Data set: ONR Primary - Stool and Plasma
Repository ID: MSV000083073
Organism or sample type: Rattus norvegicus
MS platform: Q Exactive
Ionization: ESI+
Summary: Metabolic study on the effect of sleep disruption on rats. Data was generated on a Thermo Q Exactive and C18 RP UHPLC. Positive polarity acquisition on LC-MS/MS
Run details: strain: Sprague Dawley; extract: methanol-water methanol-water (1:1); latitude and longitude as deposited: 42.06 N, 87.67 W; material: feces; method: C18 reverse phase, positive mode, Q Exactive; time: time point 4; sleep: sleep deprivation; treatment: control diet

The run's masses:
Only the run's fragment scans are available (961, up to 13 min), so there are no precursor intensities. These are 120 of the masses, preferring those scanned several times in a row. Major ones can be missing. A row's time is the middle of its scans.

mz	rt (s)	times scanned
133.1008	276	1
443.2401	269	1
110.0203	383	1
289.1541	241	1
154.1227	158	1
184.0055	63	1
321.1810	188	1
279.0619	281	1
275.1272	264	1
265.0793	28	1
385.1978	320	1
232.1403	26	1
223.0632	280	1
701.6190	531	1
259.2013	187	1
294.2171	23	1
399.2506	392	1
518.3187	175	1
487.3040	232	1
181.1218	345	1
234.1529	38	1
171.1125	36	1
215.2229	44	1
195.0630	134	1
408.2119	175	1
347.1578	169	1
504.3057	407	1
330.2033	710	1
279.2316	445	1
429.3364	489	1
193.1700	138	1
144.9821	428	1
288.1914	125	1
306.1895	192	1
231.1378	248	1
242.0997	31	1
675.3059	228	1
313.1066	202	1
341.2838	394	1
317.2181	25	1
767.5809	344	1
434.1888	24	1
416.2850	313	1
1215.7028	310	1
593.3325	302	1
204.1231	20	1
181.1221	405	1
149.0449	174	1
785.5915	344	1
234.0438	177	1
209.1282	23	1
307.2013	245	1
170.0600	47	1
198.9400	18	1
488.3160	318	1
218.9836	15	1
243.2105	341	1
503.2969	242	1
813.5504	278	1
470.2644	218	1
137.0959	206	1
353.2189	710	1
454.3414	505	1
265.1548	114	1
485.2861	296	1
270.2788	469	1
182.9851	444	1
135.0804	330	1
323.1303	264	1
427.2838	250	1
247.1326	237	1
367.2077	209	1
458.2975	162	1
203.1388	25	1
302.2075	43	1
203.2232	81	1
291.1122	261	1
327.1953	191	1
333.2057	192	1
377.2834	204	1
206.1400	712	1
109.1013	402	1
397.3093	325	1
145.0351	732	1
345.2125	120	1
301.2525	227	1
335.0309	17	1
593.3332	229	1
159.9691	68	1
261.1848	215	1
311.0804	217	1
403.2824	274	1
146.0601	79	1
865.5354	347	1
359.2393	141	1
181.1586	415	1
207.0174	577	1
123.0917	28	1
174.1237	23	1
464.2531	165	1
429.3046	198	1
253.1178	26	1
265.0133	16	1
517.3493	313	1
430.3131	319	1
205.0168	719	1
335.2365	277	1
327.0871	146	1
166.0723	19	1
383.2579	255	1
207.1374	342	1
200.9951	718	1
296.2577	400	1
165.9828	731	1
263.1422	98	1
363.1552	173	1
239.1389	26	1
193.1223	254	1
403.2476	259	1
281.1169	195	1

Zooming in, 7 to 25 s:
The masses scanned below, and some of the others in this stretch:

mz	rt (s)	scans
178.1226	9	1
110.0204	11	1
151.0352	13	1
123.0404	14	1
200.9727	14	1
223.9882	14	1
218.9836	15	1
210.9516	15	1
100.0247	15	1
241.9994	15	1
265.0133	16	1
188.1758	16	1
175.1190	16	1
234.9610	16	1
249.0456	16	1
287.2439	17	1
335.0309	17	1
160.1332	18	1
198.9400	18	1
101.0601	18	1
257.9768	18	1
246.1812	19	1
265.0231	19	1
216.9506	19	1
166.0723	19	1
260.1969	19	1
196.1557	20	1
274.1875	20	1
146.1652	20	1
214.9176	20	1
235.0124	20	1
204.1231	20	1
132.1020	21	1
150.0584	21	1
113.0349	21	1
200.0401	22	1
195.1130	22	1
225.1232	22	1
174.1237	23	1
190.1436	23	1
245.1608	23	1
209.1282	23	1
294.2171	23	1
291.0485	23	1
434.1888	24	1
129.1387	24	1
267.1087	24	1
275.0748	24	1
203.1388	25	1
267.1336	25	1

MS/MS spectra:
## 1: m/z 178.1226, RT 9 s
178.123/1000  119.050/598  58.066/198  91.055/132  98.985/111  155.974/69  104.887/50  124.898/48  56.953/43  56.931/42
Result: The ion is C11H16NO+. Confidence 1.00.
Possible structures for C11H16NO [M]+ (probability): 0.34 (3-formylphenyl)methyl-trimethylazanium, C[N+](C)(C)Cc1cccc(C=O)c1 | 0.27 (2-formylphenyl)methyl-trimethylazanium, C[N+](C)(C)Cc1ccccc1C=O | 0.16 trimethyl(phenacyl)azanium, C[N+](C)(C)CC(=O)c1ccccc1 | 0.04 (4-formylphenyl)methyl-trimethylazanium, C[N+](C)(C)Cc1ccc(C=O)cc1 | 0.19 none of these
Annotated peaks: 178.123 C11H16NO+ (precursor) | 119.050 C8H7O+ | 91.055 C7H7+ | 58.066 C3H8N+

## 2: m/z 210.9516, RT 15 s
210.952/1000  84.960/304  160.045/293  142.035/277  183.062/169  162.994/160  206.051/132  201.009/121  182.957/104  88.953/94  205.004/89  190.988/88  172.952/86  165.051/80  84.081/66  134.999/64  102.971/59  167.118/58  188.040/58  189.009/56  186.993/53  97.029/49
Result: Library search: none. Formula: undetermined. Mass differences fit CO to 182.957.

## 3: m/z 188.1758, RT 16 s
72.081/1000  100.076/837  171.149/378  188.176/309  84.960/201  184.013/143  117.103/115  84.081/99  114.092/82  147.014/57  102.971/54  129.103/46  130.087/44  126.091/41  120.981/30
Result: [M+H]+ of N1-Acetylspermidine (C9H21N3O); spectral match. CC(=O)NCCCNCCCCN. Class: Organic acids and derivatives / Carboximidic acids and derivatives.
Annotated peaks: 188.176 C9H22N3O+ (precursor) | 171.149 C9H19N2O+ | 129.103 C6H13N2O+ (*CNCCCNC(C)=O) | 117.103 C5H13N2O+ (*NCCCNC(C)=O) | 114.092 C6H12NO+ | 100.076 C5H10NO+ (*CCCNC(C)=O) | 84.081 C5H10N+ | 72.081 C4H10N+ (*CCCCN)

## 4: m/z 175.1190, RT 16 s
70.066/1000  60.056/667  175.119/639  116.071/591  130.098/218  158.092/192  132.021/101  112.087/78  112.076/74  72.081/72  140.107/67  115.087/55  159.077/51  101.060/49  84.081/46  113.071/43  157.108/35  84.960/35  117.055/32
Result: [M+H]+, C6H14N4O2, N=C(N)NCCCC(N)C(=O)O, Arginine [level 2]. Class: Organic acids and derivatives > Carboxylic acids and derivatives.
Annotated peaks: 175.119 C6H15N4O2+ (precursor) | 158.092 C6H12N3O2+ | 157.108 C6H13N4O+ | 130.098 C5H12N3O+ | 116.071 C5H10NO2+ (*CCCC(N)C(=O)O) | 115.087 C5H11N2O+ | 113.071 C5H9N2O+ | 112.087 C5H10N3+ | 72.081 C4H10N+ | 70.066 C4H8N+

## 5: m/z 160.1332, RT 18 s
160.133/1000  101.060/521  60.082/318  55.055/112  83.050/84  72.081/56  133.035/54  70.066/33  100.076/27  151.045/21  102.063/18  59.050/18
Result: The ion is C8H18NO2+. Confidence 1.00.
Annotated peaks: 160.133 C8H18NO2+ (precursor) | 101.060 C5H9O2+ | 100.076 C5H10NO+ | 83.050 C5H7O+ | 72.081 C4H10N+ | 70.066 C4H8N+ | 60.082 C3H10N+ | 55.055 C4H7+

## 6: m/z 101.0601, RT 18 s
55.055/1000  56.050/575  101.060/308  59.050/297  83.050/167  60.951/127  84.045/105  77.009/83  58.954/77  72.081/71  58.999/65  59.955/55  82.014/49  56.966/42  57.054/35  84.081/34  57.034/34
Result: C5H9O2+; most likely C5H8O2 as [M+H]+. No structure assigned. Confidence 0.96.
Possible structures for C5H8O2 [M+H]+ (probability): 0.48 5-valerolactone, O=C1CCCCO1 | 0.05 4-pentenoic acid, C=CCCC(=O)O | 0.05 Gamma-Valerolactone, CC1CCC(=O)O1 | 0.03 Glutaraldehyde, O=CCCCC=O | 0.39 none of these
Annotated peaks: 101.060 C5H9O2+ (precursor) | 83.050 C5H7O+ | 59.050 C3H7O+ | 55.055 C4H7+

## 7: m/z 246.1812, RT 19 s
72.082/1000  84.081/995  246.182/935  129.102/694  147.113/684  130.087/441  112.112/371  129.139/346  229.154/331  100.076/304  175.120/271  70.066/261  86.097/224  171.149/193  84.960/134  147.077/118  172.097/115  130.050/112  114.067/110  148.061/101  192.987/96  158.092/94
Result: C11H24N3O3+; most likely C11H23N3O3 as [M+H]+. No structure assigned. Confidence 0.92. Class: Carboxylic acids and derivatives.
Possible structures for C11H23N3O3 [M+H]+ (probability): 0.39 Valyllysine, CC(C)C(N)C(=O)NC(CCCCN)C(=O)O | 0.05 Lysylvaline, CC(C)C(NC(=O)C(N)CCCCN)C(=O)O | 0.56 none of these
Annotated peaks: 246.182 C11H24N3O3+ (precursor) | 229.154 C11H21N2O3+ | 172.097 C8H14NO3+ | 171.149 C9H19N2O+ | 158.092 C6H12N3O2+ | 147.113 C6H15N2O2+ | 147.077 C5H11N2O3+ | 130.087 C6H12NO2+ | 130.050 C5H8NO3+ | 129.139 C7H17N2+ | 129.102 C6H13N2O+ | 114.067 C4H8N3O+ | 112.112 C7H14N+ | 100.076 C5H10NO+ | 86.097 C5H12N+ | 84.081 C5H10N+ | 72.082 C4H10N+ | 70.066 C4H8N+

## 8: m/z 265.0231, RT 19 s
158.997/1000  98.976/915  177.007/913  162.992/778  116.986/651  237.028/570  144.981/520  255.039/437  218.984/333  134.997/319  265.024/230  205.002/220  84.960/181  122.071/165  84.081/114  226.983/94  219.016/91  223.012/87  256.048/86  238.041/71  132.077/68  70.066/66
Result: Reads as calcium adduct ion (CaC7H13O8+). Confidence 0.92.

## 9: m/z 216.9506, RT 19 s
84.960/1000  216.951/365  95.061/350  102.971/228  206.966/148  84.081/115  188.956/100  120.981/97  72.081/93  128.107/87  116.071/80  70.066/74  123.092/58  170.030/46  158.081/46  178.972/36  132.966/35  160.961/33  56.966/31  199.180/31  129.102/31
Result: Likely inorganic or metal-containing ion. A better scan would help confirm this. Confidence 0.78.

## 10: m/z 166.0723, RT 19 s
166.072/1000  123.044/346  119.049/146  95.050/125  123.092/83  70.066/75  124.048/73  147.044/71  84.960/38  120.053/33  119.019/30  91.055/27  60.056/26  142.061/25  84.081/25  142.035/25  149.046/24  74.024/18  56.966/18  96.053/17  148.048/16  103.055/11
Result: Tentative composition C6H8N5O+.

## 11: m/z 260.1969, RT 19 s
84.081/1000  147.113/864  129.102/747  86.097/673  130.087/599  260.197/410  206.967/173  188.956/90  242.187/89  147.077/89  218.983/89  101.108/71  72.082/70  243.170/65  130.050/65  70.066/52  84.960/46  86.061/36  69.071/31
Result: C12H26N3O3+; most likely C12H25N3O3 as [M+H]+. No structure assigned. Confidence 0.97. Class: Carboxylic acids and derivatives.
Possible structures for C12H25N3O3 [M+H]+ (probability): 0.20 isoleucyl-lysine, CCC(C)C(N)C(=O)NC(CCCCN)C(=O)O | 0.12 leucyllysine, CC(C)CC(N)C(=O)NC(CCCCN)C(=O)O | 0.68 none of these
Annotated peaks: 260.197 C12H26N3O3+ (precursor) | 242.187 C12H24N3O2+ | 147.113 C6H15N2O2+ | 147.077 C5H11N2O3+ | 130.087 C6H12NO2+ | 130.050 C5H8NO3+ | 129.102 C6H13N2O+ | 101.108 C5H13N2+ | 86.097 C5H12N+ | 84.081 C5H10N+ | 72.082 C4H10N+ | 70.066 C4H8N+

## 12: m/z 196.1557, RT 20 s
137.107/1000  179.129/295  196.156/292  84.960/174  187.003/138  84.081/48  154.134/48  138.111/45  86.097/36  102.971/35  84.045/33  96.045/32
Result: C9H18N5+; most likely C9H17N5 as [M+H]+. No structure assigned. Confidence 0.87.
Annotated peaks: 196.156 C9H18N5+ (precursor) | 179.129 C9H15N4+ | 154.134 C8H16N3+ | 137.107 C8H13N2+ | 84.081 C5H10N+

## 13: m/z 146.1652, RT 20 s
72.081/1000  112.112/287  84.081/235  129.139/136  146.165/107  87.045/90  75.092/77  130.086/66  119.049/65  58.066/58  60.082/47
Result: C7H19N3, seen as [M+H]+. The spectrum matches spermidine, NCCCCNCCCN (MSI level 2). Compound class: Organonitrogen compounds.
Annotated peaks: 146.165 C7H20N3+ (precursor) | 129.139 C7H17N2+ | 75.092 C3H11N2+ | 72.081 C4H10N+ (*CCCCN) | 58.066 C3H8N+

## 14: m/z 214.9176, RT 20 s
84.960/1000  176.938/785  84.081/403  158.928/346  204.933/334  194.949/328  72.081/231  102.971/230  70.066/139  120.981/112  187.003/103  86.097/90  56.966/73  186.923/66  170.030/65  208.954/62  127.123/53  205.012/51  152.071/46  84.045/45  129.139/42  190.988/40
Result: Likely inorganic or metal-containing ion. Confidence 0.80.

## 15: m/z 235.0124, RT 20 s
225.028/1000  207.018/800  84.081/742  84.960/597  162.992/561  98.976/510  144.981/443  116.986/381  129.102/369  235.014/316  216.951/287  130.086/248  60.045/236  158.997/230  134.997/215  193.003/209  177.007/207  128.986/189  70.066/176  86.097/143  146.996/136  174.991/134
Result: Reads as calcium adduct ion (CaC6H11O7+). Confidence 0.51.

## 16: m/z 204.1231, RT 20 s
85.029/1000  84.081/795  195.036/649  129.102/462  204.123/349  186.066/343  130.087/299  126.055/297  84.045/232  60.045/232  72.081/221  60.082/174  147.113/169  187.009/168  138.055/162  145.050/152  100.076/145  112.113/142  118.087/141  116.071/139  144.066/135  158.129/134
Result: The ion is C9H18NO4+. Confidence 0.99.
Annotated peaks: 204.123 C9H18NO4+ (precursor) | 145.050 C6H9O4+ | 144.066 C6H10NO3+ | 138.055 C7H8NO2+ | 130.087 C6H12NO2+ | 126.055 C6H8NO2+ | 118.087 C5H12NO2+ | 116.071 C5H10NO2+ | 112.113 C7H14N+ | 100.076 C5H10NO+ | 85.029 C4H5O2+ | 84.081 C5H10N+ | 84.045 C4H6NO+ | 72.081 C4H10N+ | 60.082 C3H10N+ | 60.045 C2H6NO+

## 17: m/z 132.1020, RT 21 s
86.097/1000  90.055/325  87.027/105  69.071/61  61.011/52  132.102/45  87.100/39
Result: Tentatively Leucine, CC(C)CC(N)C(=O)O or a related isomer (C6H13NO2, [M+H]+). Confidence 0.55. Class: Carboxylic acids and derivatives.
Annotated peaks: 132.102 C6H14NO2+ (precursor) | 90.055 C3H8NO2+ | 86.097 C5H12N+ | 69.071 C5H9+

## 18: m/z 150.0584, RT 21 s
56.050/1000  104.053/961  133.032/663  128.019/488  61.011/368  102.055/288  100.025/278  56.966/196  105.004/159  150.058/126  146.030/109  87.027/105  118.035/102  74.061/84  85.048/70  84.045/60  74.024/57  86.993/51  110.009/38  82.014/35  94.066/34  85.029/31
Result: C5H11NO2S, seen as [M+H]+; assigned to Methionine, CSCCC(N)C(=O)O. Confidence 0.97. Class: Carboxylic acids and derivatives.
Possible structures for C5H11NO2S [M+H]+ (probability): 0.97 Methionine, CSCCC(N)C(=O)O | 0.03 none of these
Annotated peaks: 150.058 C5H12NO2S+ (precursor) | 133.032 C5H9O2S+ | 104.053 C4H10NS+ | 102.055 C4H8NO2+ | 87.027 C4H7S+ | 84.045 C4H6NO+ | 74.061 C3H8NO+ | 74.024 C2H4NO2+ | 61.011 C2H5S+ | 56.050 C3H6N+

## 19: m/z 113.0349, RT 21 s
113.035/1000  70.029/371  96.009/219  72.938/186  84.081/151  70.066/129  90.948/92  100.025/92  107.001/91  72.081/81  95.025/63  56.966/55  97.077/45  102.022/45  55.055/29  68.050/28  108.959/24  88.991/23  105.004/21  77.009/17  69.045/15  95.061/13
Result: [M+H]+ of C4H4N2O2, probably Uracil, O=c1cc[nH]c(=O)[nH]1.

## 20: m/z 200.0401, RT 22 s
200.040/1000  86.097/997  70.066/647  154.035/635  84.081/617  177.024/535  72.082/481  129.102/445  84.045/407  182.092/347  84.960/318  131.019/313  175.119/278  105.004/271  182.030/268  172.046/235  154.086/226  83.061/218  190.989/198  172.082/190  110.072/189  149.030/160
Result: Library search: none. Formula: undetermined. Mass differences fit H2O to 182.030, CO to 172.046, CH2O2 to 154.035. Low-mass fragments fit 84.045 C4H6NO+.

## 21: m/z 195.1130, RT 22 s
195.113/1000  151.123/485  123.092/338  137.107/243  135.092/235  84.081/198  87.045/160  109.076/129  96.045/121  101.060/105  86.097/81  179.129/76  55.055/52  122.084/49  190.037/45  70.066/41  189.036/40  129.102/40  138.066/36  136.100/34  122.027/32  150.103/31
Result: The ion is C10H15N2O2+. Confidence 0.99.
Annotated peaks: 195.113 C10H15N2O2+ (precursor) | 151.123 C9H15N2+ | 137.107 C8H13N2+ | 135.092 C8H11N2+ | 129.102 C6H13N2O+ | 123.092 C7H11N2+ | 122.084 C7H10N2+• | 109.076 C6H9N2+ | 101.060 C5H9O2+ | 96.045 C5H6NO+ | 87.045 C4H7O2+ | 86.097 C5H12N+ | 84.081 C5H10N+ | 70.066 C4H8N+ | 55.055 C4H7+

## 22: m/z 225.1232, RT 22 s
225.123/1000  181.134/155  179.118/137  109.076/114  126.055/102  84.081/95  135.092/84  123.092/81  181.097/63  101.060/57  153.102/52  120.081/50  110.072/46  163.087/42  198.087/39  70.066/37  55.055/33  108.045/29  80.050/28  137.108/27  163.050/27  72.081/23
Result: The ion is C11H17N2O3+. Confidence 0.98.
Annotated peaks: 225.123 C11H17N2O3+ (precursor) | 181.134 C10H17N2O+ | 181.097 C9H13N2O2+ | 179.118 C10H15N2O+ | 163.087 C9H11N2O+ | 163.050 C8H7N2O2+ | 153.102 C8H13N2O+ | 137.108 C8H13N2+ | 135.092 C8H11N2+ | 126.055 C6H8NO2+ | 123.092 C7H11N2+ | 120.081 C8H10N+ | 109.076 C6H9N2+ | 108.045 C6H6NO+ | 101.060 C5H9O2+ | 84.081 C5H10N+ | 80.050 C5H6N+ | 72.081 C4H10N+ | 70.066 C4H8N+ | 55.055 C4H7+

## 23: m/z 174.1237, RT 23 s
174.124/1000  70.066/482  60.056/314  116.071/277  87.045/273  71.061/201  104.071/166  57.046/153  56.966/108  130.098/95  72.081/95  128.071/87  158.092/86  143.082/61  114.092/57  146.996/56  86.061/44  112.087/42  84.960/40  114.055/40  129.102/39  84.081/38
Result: C7H16N3O2+; most likely C7H15N3O2 as [M+H]+. No structure assigned. Confidence 0.91. Class: Carboxylic acids and derivatives.
Possible structures for C7H15N3O2 [M+H]+ (probability): 0.21 CN=C(NC)NCCCC(=O)O (in silico) | 0.79 none of these
Annotated peaks: 174.124 C7H16N3O2+ (precursor) | 158.092 C6H12N3O2+ | 143.082 C6H11N2O2+ | 130.098 C5H12N3O+ | 129.102 C6H13N2O+ | 128.071 C6H10NO2+ | 116.071 C5H10NO2+ | 114.092 C6H12NO+ | 114.055 C5H8NO2+ | 112.087 C5H10N3+ | 104.071 C4H10NO2+ | 87.045 C4H7O2+ | 86.061 C4H8NO+ | 84.081 C5H10N+ | 72.081 C4H10N+ | 71.061 C3H7N2+ | 70.066 C4H8N+ | 57.046 C2H5N2+

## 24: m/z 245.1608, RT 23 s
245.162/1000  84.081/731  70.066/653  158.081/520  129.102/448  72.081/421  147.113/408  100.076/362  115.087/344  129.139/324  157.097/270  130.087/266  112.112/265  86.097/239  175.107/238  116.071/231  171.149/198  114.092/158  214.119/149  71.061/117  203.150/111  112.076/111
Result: C10H21N4O3+; most likely C10H20N4O3 as [M+H]+. No structure assigned. Confidence 0.83. Class: Carboxylic acids and derivatives.
Annotated peaks: 245.162 C10H21N4O3+ (precursor) | 214.119 C9H16N3O3+ | 203.150 C8H19N4O2+ | 171.149 C9H19N2O+ | 158.081 C7H12NO3+ | 157.097 C7H13N2O2+ | 147.113 C6H15N2O2+ | 130.087 C6H12NO2+ | 129.139 C7H17N2+ | 129.102 C6H13N2O+ | 116.071 C5H10NO2+ | 115.087 C5H11N2O+ | 114.092 C6H12NO+ | 112.112 C7H14N+ | 112.076 C6H10NO+ | 100.076 C5H10NO+ | 86.097 C5H12N+ | 84.081 C5H10N+ | 72.081 C4H10N+ | 71.061 C3H7N2+ | 70.066 C4H8N+

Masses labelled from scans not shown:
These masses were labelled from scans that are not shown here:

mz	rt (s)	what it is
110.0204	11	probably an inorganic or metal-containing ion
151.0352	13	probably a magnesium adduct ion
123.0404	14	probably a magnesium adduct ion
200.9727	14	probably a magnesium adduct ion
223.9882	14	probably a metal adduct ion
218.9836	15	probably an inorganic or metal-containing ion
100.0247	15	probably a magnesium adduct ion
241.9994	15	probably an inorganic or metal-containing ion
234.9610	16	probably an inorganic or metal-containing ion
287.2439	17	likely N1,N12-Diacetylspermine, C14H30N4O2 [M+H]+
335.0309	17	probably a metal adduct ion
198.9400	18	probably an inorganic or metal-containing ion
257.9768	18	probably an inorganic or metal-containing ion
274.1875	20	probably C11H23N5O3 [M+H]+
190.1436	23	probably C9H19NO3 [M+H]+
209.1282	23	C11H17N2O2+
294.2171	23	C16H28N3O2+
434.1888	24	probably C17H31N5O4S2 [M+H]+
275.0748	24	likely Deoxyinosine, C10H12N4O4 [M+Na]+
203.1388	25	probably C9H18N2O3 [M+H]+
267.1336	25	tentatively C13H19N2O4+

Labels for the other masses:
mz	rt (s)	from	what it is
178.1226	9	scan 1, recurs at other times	C11H16NO+ (perhaps background, or a peak's tail)
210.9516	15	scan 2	unlabelled
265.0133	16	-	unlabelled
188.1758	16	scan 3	putatively N1-Acetylspermidine, C9H21N3O [M+H]+
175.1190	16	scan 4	putatively Arginine, C6H14N4O2 [M+H]+
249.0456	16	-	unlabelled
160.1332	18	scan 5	C8H18NO2+
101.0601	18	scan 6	probably C5H8O2 [M+H]+
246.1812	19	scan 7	probably C11H23N3O3 [M+H]+
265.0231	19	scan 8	probably a calcium adduct ion
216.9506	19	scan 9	probably an inorganic or metal-containing ion
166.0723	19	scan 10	tentatively C6H8N5O+
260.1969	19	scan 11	probably C12H25N3O3 [M+H]+
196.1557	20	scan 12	probably C9H17N5 [M+H]+
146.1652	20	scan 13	putatively spermidine, C7H19N3 [M+H]+
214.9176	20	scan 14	probably an inorganic or metal-containing ion
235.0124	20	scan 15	probably a calcium adduct ion
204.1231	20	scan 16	C9H18NO4+
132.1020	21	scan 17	tentatively Leucine or an isomer, C6H13NO2 [M+H]+
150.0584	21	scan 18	Methionine, C5H11NO2S [M+H]+
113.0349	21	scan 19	likely Uracil, C4H4N2O2 [M+H]+
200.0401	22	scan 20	unlabelled
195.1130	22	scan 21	C10H15N2O2+
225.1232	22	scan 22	C11H17N2O3+
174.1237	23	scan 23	probably C7H15N3O2 [M+H]+
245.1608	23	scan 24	probably C10H20N4O3 [M+H]+
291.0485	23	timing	probably [M+K]+ of the molecule that gives 275.0748 (likely Deoxyinosine)
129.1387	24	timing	probably [M+H-NH3]+ of the molecule that gives 146.1652 (putatively spermidine)
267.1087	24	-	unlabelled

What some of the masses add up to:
- At 20 s, 2 masses probably come from one molecule, putatively spermidine (C7H19N3): 146.1652 [M+H]+ and 129.1387 [M+H-NH3]+.
- At 24 s, 2 masses probably come from one molecule, likely Deoxyinosine (C10H12N4O4): 275.0748 [M+Na]+ and 291.0485 [M+K]+.